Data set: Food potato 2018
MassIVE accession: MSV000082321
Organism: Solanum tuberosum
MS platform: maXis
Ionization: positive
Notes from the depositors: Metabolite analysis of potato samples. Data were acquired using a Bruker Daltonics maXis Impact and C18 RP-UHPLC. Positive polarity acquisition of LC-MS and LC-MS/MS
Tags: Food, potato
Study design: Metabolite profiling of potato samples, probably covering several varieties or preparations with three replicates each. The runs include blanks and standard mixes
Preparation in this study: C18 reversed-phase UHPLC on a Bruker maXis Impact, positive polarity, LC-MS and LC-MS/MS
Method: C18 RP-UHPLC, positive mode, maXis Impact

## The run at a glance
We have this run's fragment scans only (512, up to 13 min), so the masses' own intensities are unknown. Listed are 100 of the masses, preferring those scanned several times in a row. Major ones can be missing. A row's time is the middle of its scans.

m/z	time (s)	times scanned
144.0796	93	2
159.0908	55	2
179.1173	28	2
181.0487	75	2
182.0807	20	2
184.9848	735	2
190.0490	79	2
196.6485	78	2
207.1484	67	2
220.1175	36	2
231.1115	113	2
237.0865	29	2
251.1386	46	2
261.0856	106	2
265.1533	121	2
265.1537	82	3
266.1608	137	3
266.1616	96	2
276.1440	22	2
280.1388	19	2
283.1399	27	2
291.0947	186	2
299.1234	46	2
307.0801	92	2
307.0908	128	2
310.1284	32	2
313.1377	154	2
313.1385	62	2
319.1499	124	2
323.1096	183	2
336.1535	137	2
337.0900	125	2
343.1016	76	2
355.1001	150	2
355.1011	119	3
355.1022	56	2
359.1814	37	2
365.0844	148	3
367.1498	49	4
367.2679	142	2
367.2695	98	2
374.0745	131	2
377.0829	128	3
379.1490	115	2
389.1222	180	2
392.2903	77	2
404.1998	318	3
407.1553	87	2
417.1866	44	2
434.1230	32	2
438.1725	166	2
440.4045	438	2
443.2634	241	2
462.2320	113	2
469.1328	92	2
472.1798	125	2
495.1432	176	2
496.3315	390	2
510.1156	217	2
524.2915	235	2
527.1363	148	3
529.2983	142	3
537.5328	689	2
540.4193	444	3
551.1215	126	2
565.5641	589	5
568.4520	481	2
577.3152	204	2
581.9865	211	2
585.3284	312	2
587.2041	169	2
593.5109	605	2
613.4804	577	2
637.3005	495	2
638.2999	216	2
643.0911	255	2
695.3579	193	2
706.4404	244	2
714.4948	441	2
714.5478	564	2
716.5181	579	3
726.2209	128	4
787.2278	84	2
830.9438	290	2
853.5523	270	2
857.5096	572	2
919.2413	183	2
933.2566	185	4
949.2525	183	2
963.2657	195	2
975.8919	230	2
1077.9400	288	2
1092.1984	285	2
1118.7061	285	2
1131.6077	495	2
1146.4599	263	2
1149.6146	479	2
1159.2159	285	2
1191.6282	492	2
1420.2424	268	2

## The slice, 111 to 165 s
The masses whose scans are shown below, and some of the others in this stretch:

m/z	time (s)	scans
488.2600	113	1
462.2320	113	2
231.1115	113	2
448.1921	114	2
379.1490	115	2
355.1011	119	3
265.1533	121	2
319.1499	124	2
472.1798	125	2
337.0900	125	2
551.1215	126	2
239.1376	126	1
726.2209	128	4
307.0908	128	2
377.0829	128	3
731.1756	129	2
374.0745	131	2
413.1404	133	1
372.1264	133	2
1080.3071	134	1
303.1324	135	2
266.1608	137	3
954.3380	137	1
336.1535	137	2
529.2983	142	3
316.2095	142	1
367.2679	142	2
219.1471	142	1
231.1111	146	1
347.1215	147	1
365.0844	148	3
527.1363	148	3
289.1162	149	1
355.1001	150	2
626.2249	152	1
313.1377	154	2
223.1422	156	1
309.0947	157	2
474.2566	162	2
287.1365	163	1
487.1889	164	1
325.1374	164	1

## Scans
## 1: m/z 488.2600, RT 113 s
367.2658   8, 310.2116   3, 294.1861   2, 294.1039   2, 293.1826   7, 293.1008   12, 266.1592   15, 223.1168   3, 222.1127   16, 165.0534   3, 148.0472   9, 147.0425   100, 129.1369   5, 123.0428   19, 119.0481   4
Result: Tentative formulas, best first: C25H39NNaO7+, score 0.11. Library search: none.

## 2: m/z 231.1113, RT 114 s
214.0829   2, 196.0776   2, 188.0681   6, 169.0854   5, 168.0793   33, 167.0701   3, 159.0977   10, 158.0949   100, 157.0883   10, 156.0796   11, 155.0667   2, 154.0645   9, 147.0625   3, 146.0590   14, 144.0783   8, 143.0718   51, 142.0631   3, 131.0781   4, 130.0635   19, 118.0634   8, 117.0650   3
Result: Losses: C2H5NO2 (glycine) to 156.0796. Characteristic ions: 130.0635 indolylmethyl (quinolinium). [M+H]+, C13H14N2O2, CC1NC(C(=O)O)Cc2c1[nH]c1ccccc21, Tetrahydroharman-3-carboxylic acid [level 2] A positional isomer or stereoisomer could give the same spectrum.

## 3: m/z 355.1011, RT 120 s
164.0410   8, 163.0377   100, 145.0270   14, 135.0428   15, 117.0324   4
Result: Assigned ions: 163.0377 C9H7O3+, 145.0270 C9H5O2+, 135.0428 C8H7O2+, 117.0324 C8H5O+. Chlorogenic Acid, C16H18O9, [M+H]+, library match (level 2). SMILES O=C(C=Cc1ccc(O)c(O)c1)OC1CC(O)(C(=O)O)CC(O)C1O The isomer Cryptochlorogenic acid (O=C(C=Cc1ccc(O)c(O)c1)OC1C(O)CC(O)(C(=O)O)CC1O) fits about as well.

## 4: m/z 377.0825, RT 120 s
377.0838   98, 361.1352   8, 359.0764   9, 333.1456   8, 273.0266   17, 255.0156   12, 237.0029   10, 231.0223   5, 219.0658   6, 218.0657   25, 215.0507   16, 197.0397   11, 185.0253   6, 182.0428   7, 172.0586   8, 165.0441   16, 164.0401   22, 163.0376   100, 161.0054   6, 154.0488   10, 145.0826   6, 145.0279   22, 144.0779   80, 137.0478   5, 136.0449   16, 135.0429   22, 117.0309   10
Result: Chlorogenic Acid, O=C(C=Cc1ccc(O)c(O)c1)OC1CC(O)(C(=O)O)CC(O)C1O or a close isomer (C16H18O9, [M+Na]+).
Possible structures for C16H18O9 [M+Na]+ (probability): Chlorogenic Acid, O=C(C=Cc1ccc(O)c(O)c1)OC1CC(O)(C(=O)O)CC(O)C1O, p=0.40; Cryptochlorogenic acid, O=C(C=Cc1ccc(O)c(O)c1)OC1C(O)CC(O)(C(=O)O)CC1O, p=0.12; 1-Caffeoylquinic acid, O=C(C=Cc1ccc(O)c(O)c1)OC1(C(=O)O)CC(O)C(O)C(O)C1, p=0.06; O=C(C=Cc1ccc(O)c(O)c1)OC1CC(O)CC(O)(C(=O)O)C1O, p=0.06; O=C(C=Cc1ccc(O)c(O)c1)OC1CC(O)C(C(=O)O)C(O)C1O, p=0.06; something else, p=0.30

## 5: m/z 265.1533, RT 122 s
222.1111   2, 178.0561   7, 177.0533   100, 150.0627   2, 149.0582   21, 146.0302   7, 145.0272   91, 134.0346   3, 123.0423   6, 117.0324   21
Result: Fragments: 177.0533 C10H9O3+, 145.0272 C9H5O2+, 117.0324 C8H5O+. Feruloylputrescine, C14H20N2O3, [M+H]+, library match (level 2). SMILES C(CN)CCNC(=O)C=Cc1ccc(O)c(OC)c1 A positional isomer or stereoisomer could give the same spectrum.

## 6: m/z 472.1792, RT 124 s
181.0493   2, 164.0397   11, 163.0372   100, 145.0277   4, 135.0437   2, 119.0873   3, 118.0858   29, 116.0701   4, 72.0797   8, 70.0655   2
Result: Assigned ions: 163.0372 C9H7O3+, 145.0277 C9H5O2+, 118.0858 C5H12NO2+, 116.0701 C5H10NO2+, 72.0797 C4H10N+. Composition C21H30NO11+; not identified further.

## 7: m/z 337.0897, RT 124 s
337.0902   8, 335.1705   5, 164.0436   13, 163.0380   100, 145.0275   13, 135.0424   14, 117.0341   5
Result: Fragment formulas: 163.0380 C9H7O3+, 145.0275 C9H5O2+, 135.0424 C8H7O2+, 117.0341 C8H5O+. C16H17O8+; most likely C16H16O8 as [M+H]+. No structure assigned.
Possible structures for C16H16O8 [M+H]+ (probability): Dactylifric acid, O=C(C=Cc1ccc(O)c(O)c1)OC1C=C(C(=O)O)CC(O)C1O, p=0.14; 3-Caffeoylquinic acid lactone, O=C(C=Cc1ccc(O)c(O)c1)OC1CC2(O)CC(OC2=O)C1O, p=0.09; 4-o-caffeoylshikimic acid, O=C(C=Cc1ccc(O)c(O)c1)OC1C(O)C=C(C(=O)O)CC1O, p=0.07; O=C(C=Cc1ccc(O)c(O)c1)OC12CC(O)C(O)C(C1)OC2=O, p=0.05; something else, p=0.65

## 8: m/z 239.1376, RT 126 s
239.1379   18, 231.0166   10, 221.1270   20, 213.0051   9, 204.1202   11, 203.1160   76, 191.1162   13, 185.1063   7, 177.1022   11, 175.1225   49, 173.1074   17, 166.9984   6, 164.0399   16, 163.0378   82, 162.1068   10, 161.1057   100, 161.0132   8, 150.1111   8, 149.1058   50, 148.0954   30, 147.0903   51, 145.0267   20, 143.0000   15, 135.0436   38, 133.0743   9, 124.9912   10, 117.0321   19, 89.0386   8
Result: C12H19N2O3+; most likely C12H18N2O3 as [M+H]+. No structure assigned.
Possible structures for C12H18N2O3 [M+H]+ (probability): OCC(O)C(O)Cc1cnc2c(n1)CCCC2 (in silico), p=0.13; Cc1cc(C2CC(O)C(CO)O2)c(C)nc1N, p=0.04; something else, p=0.83

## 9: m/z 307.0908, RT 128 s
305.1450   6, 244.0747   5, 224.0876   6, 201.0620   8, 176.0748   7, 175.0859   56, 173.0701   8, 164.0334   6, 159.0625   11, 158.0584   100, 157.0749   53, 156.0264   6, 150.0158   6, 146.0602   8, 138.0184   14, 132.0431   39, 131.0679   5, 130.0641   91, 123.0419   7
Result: Assigned ions: 158.0584 C10H8NO+, 130.0641 C9H8N+. C14H15N2O6+; most likely C14H14N2O6 as [M+H]+. No structure assigned.

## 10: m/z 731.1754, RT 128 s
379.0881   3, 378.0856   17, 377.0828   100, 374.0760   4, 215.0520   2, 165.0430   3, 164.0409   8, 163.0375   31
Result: Appears at about the same time as scan 4, and together they fit one molecule, C16H18O9, as [M+Na]+ there and [2M+Na]+ here. So this ion is probably C32H36NaO18+.

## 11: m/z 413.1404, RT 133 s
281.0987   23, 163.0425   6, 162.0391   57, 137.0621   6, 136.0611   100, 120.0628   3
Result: N6-Threonylcarbamoyladenosine, C15H20N6O8, [M+H]+, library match (level 2). SMILES CC(O)C(NC(=O)Nc1ncnc2c1ncn2C1OC(CO)C(O)C1O)C(=O)O

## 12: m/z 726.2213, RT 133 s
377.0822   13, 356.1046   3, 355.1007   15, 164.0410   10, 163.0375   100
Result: This mass peaks at the same time as that of scan 4, and the two masses fit one molecule, C16H18O9, as [M+Na]+ there and [2M+NH4]+ here. [2M+NH4]+ of C16H18O9; probably Chlorogenic Acid, O=C(C=Cc1ccc(O)c(O)c1)OC1CC(O)(C(=O)O)CC(O)C1O or a near isomer. This ion alone may not settle the call.

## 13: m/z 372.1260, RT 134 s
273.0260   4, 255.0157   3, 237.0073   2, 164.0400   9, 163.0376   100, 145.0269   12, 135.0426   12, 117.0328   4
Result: This mass peaks at the same time as that of scan 4, and together they fit one molecule, C16H18O9, as [M+Na]+ there and [M+NH4]+ here. That would make the ion C16H22NO9+.

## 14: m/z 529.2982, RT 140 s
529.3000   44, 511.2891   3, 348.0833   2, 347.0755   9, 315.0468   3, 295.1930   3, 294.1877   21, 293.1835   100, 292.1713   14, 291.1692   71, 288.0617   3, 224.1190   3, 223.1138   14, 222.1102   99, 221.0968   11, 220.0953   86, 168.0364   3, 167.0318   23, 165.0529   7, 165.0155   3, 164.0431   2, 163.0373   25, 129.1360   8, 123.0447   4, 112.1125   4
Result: Assigned ions: 293.1835 C16H25N2O3+, 222.1102 C12H16NO3+, 220.0953 C12H14NO3+, 163.0373 C9H7O3+. C28H41N4O6+; most likely C28H40N4O6 as [M+H]+. No structure assigned. Likely class: Phenols.

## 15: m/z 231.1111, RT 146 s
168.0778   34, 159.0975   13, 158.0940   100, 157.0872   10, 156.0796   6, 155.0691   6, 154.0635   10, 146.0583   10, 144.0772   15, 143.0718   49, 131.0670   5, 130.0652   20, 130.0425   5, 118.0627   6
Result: Fragments: 158.0940 C11H12N+, 154.0635 C11H8N+, 130.0652 C9H8N+. Putatively Tetrahydroharman-3-carboxylic acid (C13H14N2O2, [M+H]+): CC1NC(C(=O)O)Cc2c1[nH]c1ccccc21

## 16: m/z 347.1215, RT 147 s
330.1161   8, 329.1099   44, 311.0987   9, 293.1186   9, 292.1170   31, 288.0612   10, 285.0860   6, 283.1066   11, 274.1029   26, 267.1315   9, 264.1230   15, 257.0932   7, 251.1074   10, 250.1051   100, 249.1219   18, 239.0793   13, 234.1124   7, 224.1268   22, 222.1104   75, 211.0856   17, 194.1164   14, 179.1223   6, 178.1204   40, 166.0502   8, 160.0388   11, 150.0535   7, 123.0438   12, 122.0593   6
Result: Assigned product ions: 329.1099 C17H17N2O5+, 250.1051 C13H16NO4+, 222.1104 C12H16NO3+. C17H19N2O6+; most likely C17H18N2O6 as [M+H]+. No structure assigned.

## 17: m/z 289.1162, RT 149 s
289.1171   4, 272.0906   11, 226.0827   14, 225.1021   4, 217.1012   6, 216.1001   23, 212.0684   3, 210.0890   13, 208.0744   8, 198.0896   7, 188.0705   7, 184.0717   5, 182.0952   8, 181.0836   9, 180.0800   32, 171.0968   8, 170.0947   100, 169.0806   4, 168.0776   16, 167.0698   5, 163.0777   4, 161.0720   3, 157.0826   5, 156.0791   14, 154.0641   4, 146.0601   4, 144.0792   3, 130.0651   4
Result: Assigned product ions: 180.0800 C13H10N+, 170.0947 C12H12N+. C15H17N2O4+; most likely C15H16N2O4 as [M+H]+. No structure assigned.
Possible structures for C15H16N2O4 [M+H]+ (probability): O=C(O)CCC1NC(C(=O)O)Cc2c1[nH]c1ccccc21, p=0.49; O=C(O)CCC1(C(=O)O)NCCc2c1[nH]c1ccccc21, p=0.09; something else, p=0.42

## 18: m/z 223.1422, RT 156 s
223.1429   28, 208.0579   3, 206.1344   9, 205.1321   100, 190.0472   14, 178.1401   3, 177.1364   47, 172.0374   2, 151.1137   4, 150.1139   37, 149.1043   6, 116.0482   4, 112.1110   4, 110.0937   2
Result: Peaks explained: 205.1321 C12H17N2O+, 177.1364 C11H17N2+, 112.1110 C7H14N+. Composition C12H19N2O2+; not identified further.

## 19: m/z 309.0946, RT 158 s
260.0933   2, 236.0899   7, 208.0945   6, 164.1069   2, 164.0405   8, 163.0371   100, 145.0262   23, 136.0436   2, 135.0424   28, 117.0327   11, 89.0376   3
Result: Assigned product ions: 163.0371 C9H7O3+, 135.0424 C8H7O2+. Composition C15H17O7+; not identified further. Likely class: Cinnamic acids and derivatives.

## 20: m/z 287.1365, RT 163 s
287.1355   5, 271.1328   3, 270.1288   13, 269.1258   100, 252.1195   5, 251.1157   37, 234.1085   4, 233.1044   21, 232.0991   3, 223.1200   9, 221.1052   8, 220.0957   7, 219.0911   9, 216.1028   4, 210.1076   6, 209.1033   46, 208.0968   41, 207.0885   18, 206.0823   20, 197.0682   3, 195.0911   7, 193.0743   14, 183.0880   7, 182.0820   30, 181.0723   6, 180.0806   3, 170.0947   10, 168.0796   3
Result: C16H19N2O3+; most likely C16H18N2O3 as [M+H]+. No structure assigned. Likely class: Harmala alkaloids.
Possible structures for C16H18N2O3 [M+H]+ (probability): 5-(9H-pyrido[3,4-b]indol-1-yl)pentane-1,2,5-triol, OCC(O)CCC(O)c1nccc2c1[nH]c1ccccc12 (in silico), p=0.07; CC(C(O)CO)C(O)c1nccc2c1[nH]c1ccccc12 (in silico), p=0.05; OCC(O)C(O)CCc1nccc2c1[nH]c1ccccc12 (in silico), p=0.03; something else, p=0.85

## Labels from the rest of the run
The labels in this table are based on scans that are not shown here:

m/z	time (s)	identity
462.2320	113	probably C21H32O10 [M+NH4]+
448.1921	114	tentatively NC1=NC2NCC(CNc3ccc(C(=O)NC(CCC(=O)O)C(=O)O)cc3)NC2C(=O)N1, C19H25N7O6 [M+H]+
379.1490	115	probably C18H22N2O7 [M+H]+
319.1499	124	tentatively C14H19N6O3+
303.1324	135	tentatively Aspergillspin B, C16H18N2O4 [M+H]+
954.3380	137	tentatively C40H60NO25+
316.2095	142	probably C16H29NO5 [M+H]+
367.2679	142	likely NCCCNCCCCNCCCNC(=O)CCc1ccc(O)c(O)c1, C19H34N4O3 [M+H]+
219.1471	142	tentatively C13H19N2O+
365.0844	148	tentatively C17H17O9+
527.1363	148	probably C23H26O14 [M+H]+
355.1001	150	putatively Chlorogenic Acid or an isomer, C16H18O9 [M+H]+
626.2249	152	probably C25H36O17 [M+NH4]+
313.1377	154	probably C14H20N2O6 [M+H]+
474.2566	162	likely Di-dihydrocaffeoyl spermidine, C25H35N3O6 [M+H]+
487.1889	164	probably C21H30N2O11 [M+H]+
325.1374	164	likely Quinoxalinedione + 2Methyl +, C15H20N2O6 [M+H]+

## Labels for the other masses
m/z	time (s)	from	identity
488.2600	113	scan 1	unassigned
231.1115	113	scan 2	putatively Tetrahydroharman-3-carboxylic acid, C13H14N2O2 [M+H]+
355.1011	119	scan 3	putatively Chlorogenic Acid or an isomer, C16H18O9 [M+H]+
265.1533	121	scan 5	putatively Feruloylputrescine, C14H20N2O3 [M+H]+
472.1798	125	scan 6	C21H30NO11+
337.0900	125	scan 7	probably C16H16O8 [M+H]+
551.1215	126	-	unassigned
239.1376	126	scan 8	probably C12H18N2O3 [M+H]+
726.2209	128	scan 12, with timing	probably [2M+NH4]+ of the molecule that gives 377.0829 (Chlorogenic Acid or an isomer)
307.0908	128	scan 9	probably C14H14N2O6 [M+H]+
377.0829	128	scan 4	Chlorogenic Acid or an isomer, C16H18O9 [M+Na]+
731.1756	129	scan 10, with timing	probably [2M+Na]+ of the molecule that gives 377.0829 (Chlorogenic Acid or an isomer)
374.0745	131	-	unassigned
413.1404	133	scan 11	putatively N6-Threonylcarbamoyladenosine, C15H20N6O8 [M+H]+
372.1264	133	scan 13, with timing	probably [M+NH4]+ of the molecule that gives 377.0829 (Chlorogenic Acid or an isomer)
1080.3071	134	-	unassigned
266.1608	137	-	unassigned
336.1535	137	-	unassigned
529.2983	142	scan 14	probably C28H40N4O6 [M+H]+
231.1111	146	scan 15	putatively Tetrahydroharman-3-carboxylic acid, C13H14N2O2 [M+H]+
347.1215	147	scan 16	probably C17H18N2O6 [M+H]+
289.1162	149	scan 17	probably C15H16N2O4 [M+H]+
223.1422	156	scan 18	C12H19N2O2+
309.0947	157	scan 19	C15H17O7+
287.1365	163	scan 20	probably C16H18N2O3 [M+H]+

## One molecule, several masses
- At 128 s, 4 masses probably come from one molecule, Chlorogenic Acid or an isomer (C16H18O9): 377.0829 [M+Na]+, 372.1264 [M+NH4]+, 731.1756 [2M+Na]+ and 726.2209 [2M+NH4]+.